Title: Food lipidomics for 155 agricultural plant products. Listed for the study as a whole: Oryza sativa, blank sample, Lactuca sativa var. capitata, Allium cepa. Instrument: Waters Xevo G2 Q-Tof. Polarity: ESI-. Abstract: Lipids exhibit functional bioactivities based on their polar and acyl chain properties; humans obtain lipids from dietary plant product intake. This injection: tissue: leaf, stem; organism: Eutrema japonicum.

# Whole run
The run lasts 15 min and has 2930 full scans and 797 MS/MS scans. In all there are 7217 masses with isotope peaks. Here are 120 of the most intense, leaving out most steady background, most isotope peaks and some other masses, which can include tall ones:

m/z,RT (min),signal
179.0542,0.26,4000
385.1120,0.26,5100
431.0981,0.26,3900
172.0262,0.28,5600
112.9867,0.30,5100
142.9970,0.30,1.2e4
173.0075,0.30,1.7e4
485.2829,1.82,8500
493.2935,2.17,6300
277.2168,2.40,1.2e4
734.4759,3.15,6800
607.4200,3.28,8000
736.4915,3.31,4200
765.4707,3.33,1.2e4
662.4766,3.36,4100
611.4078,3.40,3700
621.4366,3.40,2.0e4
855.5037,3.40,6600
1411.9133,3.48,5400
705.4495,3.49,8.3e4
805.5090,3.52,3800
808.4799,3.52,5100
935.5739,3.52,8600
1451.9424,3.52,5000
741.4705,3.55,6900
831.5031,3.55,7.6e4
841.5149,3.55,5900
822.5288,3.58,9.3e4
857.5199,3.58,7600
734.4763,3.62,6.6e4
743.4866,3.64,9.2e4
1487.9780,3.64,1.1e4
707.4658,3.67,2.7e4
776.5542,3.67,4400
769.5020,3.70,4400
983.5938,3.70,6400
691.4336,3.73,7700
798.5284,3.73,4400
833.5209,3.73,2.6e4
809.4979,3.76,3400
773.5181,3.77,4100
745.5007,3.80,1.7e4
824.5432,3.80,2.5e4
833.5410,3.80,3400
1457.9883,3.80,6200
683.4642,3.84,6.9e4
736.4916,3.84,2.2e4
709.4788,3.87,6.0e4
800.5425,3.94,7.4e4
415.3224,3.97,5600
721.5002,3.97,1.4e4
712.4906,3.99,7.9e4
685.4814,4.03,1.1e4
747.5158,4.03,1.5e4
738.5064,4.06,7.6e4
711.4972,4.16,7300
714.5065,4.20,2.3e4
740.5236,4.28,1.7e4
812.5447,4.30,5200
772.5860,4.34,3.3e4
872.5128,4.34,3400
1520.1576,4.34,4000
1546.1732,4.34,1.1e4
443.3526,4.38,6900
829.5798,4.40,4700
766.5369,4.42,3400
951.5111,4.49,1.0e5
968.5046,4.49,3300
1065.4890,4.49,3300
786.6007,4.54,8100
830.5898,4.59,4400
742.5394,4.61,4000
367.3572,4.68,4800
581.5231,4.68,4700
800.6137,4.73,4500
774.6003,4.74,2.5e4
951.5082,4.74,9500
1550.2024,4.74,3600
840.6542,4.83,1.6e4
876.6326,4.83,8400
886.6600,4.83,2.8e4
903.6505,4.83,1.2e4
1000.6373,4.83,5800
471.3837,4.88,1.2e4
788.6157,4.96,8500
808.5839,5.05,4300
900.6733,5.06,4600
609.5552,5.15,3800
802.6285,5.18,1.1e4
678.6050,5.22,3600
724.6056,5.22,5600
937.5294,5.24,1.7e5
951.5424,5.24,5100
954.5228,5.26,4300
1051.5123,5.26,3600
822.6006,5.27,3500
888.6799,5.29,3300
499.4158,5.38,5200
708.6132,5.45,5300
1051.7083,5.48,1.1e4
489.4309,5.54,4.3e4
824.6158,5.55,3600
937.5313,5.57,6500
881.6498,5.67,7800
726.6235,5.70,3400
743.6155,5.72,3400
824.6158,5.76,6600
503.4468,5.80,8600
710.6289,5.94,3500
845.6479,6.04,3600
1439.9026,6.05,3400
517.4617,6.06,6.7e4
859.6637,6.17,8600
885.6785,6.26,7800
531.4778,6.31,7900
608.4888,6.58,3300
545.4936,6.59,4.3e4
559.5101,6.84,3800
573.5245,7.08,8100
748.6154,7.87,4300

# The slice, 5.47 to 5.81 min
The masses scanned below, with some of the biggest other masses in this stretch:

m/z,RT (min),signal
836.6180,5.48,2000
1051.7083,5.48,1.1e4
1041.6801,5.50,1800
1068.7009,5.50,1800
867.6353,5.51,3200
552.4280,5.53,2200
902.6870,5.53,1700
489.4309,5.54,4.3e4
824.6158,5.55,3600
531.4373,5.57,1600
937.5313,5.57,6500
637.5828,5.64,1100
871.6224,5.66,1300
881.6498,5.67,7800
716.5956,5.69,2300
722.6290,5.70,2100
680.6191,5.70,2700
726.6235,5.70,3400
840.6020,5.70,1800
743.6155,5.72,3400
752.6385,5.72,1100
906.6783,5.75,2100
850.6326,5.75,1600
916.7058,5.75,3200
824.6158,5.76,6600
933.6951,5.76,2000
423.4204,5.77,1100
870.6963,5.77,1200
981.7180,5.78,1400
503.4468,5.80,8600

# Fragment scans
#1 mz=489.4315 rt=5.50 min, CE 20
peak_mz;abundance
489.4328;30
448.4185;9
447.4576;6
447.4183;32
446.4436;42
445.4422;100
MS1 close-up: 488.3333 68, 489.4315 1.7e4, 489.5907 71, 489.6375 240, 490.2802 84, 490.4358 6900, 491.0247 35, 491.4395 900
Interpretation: Likely formula C32H58O3 ([M-H]-, ion C32H57O3-). (p = 1.00). Class: Pyrans.
Peak formulas, by exact mass:
m/z 489.4328 C32H57O3- (precursor)
m/z 447.4183 C30H55O2- (C2H2O lost)
m/z 445.4422 C31H57O- (CO2 lost)
Chance of each structure for C32H58O3 [M-H]-:
CCCCCCCCCCCCCCCCCCCCCCCCCCCc1cc(O)cc(=O)o1 (in silico), p=0.15
isotenuifolide, C=C1OC(=O)C(=CCCCCCCCCCCCCCCCCCCCCCCCCCC)C1O, p=0.03
something else, p=0.82

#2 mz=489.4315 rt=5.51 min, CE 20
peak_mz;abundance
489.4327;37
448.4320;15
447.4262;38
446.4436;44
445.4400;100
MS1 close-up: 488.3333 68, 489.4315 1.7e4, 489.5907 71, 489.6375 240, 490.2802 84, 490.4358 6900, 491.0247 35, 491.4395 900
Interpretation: Likely formula C32H58O3 ([M-H]-, ion C32H57O3-). (p = 1.00). Class: Pyrans.
Peak formulas, by exact mass:
m/z 489.4327 C32H57O3- (precursor)
m/z 445.4400 C31H57O- (CO2 lost)
Chance of each structure for C32H58O3 [M-H]-:
CCCCCCCCCCCCCCCCCCCCCCCCCCCc1cc(O)cc(=O)o1 (in silico), p=0.15
isotenuifolide, C=C1OC(=O)C(=CCCCCCCCCCCCCCCCCCCCCCCCCCC)C1O, p=0.03
something else, p=0.82

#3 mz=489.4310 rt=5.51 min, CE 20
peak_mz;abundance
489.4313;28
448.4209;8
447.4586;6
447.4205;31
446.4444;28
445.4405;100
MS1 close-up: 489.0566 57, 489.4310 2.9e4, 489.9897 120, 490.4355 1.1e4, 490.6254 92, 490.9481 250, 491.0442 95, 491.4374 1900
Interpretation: Likely formula C32H58O3 ([M-H]-, ion C32H57O3-). (p = 1.00). Class: Pyrans.
Peak formulas, by exact mass:
m/z 489.4313 C32H57O3- (precursor)
m/z 447.4205 C30H55O2- (C2H2O lost)
m/z 445.4405 C31H57O- (CO2 lost)
Chance of each structure for C32H58O3 [M-H]-:
CCCCCCCCCCCCCCCCCCCCCCCCCCCc1cc(O)cc(=O)o1 (in silico), p=0.15
isotenuifolide, C=C1OC(=O)C(=CCCCCCCCCCCCCCCCCCCCCCCCCCC)C1O, p=0.03
something else, p=0.82

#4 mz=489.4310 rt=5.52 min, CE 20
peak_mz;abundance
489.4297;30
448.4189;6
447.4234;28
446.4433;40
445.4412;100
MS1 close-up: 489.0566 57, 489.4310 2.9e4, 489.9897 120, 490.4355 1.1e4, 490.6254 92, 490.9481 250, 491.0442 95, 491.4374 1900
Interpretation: Likely formula C32H58O3 ([M-H]-, ion C32H57O3-). (p = 1.00). Class: Pyrans.
Peak formulas, by exact mass:
m/z 489.4297 C32H57O3- (precursor)
m/z 447.4234 C30H55O2- (C2H2O lost)
m/z 445.4412 C31H57O- (CO2 lost)
Chance of each structure for C32H58O3 [M-H]-:
CCCCCCCCCCCCCCCCCCCCCCCCCCCc1cc(O)cc(=O)o1 (in silico), p=0.15
isotenuifolide, C=C1OC(=O)C(=CCCCCCCCCCCCCCCCCCCCCCCCCCC)C1O, p=0.03
something else, p=0.82

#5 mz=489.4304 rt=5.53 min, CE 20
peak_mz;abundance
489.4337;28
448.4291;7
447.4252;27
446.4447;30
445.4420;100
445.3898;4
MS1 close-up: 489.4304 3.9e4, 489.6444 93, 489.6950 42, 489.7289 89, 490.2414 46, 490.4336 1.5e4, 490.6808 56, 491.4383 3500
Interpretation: Likely formula C32H58O3 ([M-H]-, ion C32H57O3-). (p = 1.00). Class: Pyrans.
Peak formulas, by exact mass:
m/z 489.4337 C32H57O3- (precursor)
m/z 445.4420 C31H57O- (CO2 lost)
Chance of each structure for C32H58O3 [M-H]-:
CCCCCCCCCCCCCCCCCCCCCCCCCCCc1cc(O)cc(=O)o1 (in silico), p=0.15
isotenuifolide, C=C1OC(=O)C(=CCCCCCCCCCCCCCCCCCCCCCCCCCC)C1O, p=0.03
something else, p=0.82

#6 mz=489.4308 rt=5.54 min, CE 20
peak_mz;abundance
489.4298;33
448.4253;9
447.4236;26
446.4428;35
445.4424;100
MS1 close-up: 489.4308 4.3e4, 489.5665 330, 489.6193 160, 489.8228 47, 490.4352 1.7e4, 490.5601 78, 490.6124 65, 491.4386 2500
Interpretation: Likely formula C32H58O3 ([M-H]-, ion C32H57O3-). (p = 1.00). Class: Pyrans.
Peak formulas, by exact mass:
m/z 489.4298 C32H57O3- (precursor)
m/z 447.4236 C30H55O2- (C2H2O lost)
m/z 445.4424 C31H57O- (CO2 lost)
Chance of each structure for C32H58O3 [M-H]-:
CCCCCCCCCCCCCCCCCCCCCCCCCCCc1cc(O)cc(=O)o1 (in silico), p=0.15
isotenuifolide, C=C1OC(=O)C(=CCCCCCCCCCCCCCCCCCCCCCCCCCC)C1O, p=0.03
something else, p=0.82

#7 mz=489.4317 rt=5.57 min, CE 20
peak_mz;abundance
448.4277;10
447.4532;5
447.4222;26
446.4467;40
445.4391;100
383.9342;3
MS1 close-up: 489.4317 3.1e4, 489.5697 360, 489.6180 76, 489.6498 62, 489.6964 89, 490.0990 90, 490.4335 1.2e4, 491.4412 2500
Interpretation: Likely formula C32H58O3 ([M-H]-, ion C32H57O3-). (p = 1.00).
Peak formulas, by exact mass:
m/z 447.4222 C30H55O2- (C2H2O lost)
m/z 445.4391 C31H57O- (CO2 lost)
Chance of each structure for C32H58O3 [M-H]-:
CCCCCCCCCCCCCCCCCCCCCCCCCCCc1cc(O)cc(=O)o1 (in silico), p=0.15
isotenuifolide, C=C1OC(=O)C(=CCCCCCCCCCCCCCCCCCCCCCCCCCC)C1O, p=0.03
something else, p=0.82

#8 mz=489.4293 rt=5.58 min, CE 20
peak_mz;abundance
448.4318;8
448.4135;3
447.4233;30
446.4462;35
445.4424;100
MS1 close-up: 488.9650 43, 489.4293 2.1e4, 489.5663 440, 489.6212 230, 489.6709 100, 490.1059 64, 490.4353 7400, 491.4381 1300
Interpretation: Likely formula C32H58O3 ([M-H]-, ion C32H57O3-). (p = 1.00). Class: Pyrans.
Peak formulas, by exact mass:
m/z 447.4233 C30H55O2- (C2H2O lost)
m/z 445.4424 C31H57O- (CO2 lost)
Chance of each structure for C32H58O3 [M-H]-:
CCCCCCCCCCCCCCCCCCCCCCCCCCCc1cc(O)cc(=O)o1 (in silico), p=0.15
isotenuifolide, C=C1OC(=O)C(=CCCCCCCCCCCCCCCCCCCCCCCCCCC)C1O, p=0.03
something else, p=0.82

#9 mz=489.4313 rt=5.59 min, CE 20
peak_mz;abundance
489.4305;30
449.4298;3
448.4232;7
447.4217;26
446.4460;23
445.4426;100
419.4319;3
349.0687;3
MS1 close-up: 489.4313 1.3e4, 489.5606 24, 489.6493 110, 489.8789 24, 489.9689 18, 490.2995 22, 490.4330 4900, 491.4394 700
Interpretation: Likely formula C32H58O3 ([M-H]-, ion C32H57O3-). (p = 1.00). Class: Pyrans.
Peak formulas, by exact mass:
m/z 489.4305 C32H57O3- (precursor)
m/z 447.4217 C30H55O2- (C2H2O lost)
m/z 445.4426 C31H57O- (CO2 lost)
Chance of each structure for C32H58O3 [M-H]-:
CCCCCCCCCCCCCCCCCCCCCCCCCCCc1cc(O)cc(=O)o1 (in silico), p=0.15
isotenuifolide, C=C1OC(=O)C(=CCCCCCCCCCCCCCCCCCCCCCCCCCC)C1O, p=0.03
something else, p=0.82

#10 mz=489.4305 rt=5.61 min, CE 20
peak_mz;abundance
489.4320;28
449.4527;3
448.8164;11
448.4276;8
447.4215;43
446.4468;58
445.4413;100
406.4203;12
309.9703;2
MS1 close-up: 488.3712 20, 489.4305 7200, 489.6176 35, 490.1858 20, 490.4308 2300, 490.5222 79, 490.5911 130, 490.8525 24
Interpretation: Likely formula C32H58O3 ([M-H]-, ion C32H57O3-). (p = 0.99). Class: Pyrans.
Peak formulas, by exact mass:
m/z 489.4320 C32H57O3- (precursor)
m/z 447.4215 C30H55O2- (C2H2O lost)
m/z 445.4413 C31H57O- (CO2 lost)
Chance of each structure for C32H58O3 [M-H]-:
CCCCCCCCCCCCCCCCCCCCCCCCCCCc1cc(O)cc(=O)o1 (in silico), p=0.15
isotenuifolide, C=C1OC(=O)C(=CCCCCCCCCCCCCCCCCCCCCCCCCCC)C1O, p=0.03
something else, p=0.82

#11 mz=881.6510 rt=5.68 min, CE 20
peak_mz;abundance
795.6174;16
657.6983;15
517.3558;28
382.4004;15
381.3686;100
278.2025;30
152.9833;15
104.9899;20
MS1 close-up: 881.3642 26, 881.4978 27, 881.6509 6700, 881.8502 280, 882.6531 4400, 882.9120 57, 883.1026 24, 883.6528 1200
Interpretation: Ion formula probably C54H89O9-. A better scan would help confirm this.

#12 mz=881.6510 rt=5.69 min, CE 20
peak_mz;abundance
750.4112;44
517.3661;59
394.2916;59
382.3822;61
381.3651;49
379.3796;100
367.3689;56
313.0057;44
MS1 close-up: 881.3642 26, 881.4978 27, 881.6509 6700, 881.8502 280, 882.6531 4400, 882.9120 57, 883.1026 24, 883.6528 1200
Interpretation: Ion formula probably C54H89O9-. A better scan would help confirm this.

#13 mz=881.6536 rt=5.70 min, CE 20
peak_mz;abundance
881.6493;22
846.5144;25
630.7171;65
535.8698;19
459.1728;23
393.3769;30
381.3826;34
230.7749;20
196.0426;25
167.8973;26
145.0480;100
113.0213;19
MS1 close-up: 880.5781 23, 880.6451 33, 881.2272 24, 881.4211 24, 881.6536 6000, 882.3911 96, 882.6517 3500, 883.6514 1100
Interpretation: Ion formula probably C54H89O9-. A better scan would help confirm this. Much of the strong signal is not assigned to this ion.

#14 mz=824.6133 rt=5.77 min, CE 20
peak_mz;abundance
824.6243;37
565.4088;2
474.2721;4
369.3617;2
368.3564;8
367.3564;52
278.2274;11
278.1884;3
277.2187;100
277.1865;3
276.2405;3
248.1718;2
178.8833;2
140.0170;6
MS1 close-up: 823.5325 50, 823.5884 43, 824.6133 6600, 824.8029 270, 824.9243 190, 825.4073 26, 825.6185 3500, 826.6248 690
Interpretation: Likely formula C47H88NO8P ([M-H]-, ion C47H87NO8P-). (p = 0.99). Class: Glycerophospholipids.
Peak formulas, by exact mass:
m/z 824.6243 C47H87NO8P- (precursor)
m/z 367.3564 C24H47O2-
m/z 277.2187 C18H29O2-

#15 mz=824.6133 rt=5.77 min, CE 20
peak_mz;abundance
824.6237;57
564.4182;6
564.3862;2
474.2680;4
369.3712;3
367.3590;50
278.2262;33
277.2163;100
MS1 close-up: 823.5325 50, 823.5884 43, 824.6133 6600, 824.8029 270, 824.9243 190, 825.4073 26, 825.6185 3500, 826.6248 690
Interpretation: Likely formula C47H88NO8P ([M-H]-, ion C47H87NO8P-). (p = 0.98).
Peak formulas, by exact mass:
m/z 824.6237 C47H87NO8P- (precursor)
m/z 564.4182 C33H59NO4P-
m/z 367.3590 C24H47O2-
m/z 277.2163 C18H29O2-

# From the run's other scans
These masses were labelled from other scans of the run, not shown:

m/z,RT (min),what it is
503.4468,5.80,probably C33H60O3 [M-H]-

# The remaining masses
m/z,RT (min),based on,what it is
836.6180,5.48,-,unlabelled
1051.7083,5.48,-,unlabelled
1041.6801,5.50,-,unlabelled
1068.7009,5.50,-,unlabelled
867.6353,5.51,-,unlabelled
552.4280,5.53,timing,probably [M+NO3]- of the molecule that gives 489.4309 (C32H58O3)
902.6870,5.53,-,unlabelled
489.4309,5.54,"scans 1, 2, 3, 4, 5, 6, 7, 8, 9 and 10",probably C32H58O3 [M-H]-
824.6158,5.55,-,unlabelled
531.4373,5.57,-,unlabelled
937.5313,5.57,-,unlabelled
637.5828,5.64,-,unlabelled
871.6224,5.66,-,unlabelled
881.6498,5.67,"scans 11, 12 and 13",tentatively C54H89O9-
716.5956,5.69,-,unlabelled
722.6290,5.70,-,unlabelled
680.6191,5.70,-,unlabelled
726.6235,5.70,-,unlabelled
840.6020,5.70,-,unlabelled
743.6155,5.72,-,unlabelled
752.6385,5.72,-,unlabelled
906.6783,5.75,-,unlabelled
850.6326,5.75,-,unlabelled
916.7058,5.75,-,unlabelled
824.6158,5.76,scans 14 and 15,probably C47H88NO8P [M-H]-
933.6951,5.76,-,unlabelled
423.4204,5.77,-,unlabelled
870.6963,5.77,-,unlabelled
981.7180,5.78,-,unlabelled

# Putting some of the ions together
- At 5.54 min, 2 masses probably come from one molecule, C32H58O3: 489.4309 [M-H]- and 552.4280 [M+NO3]-.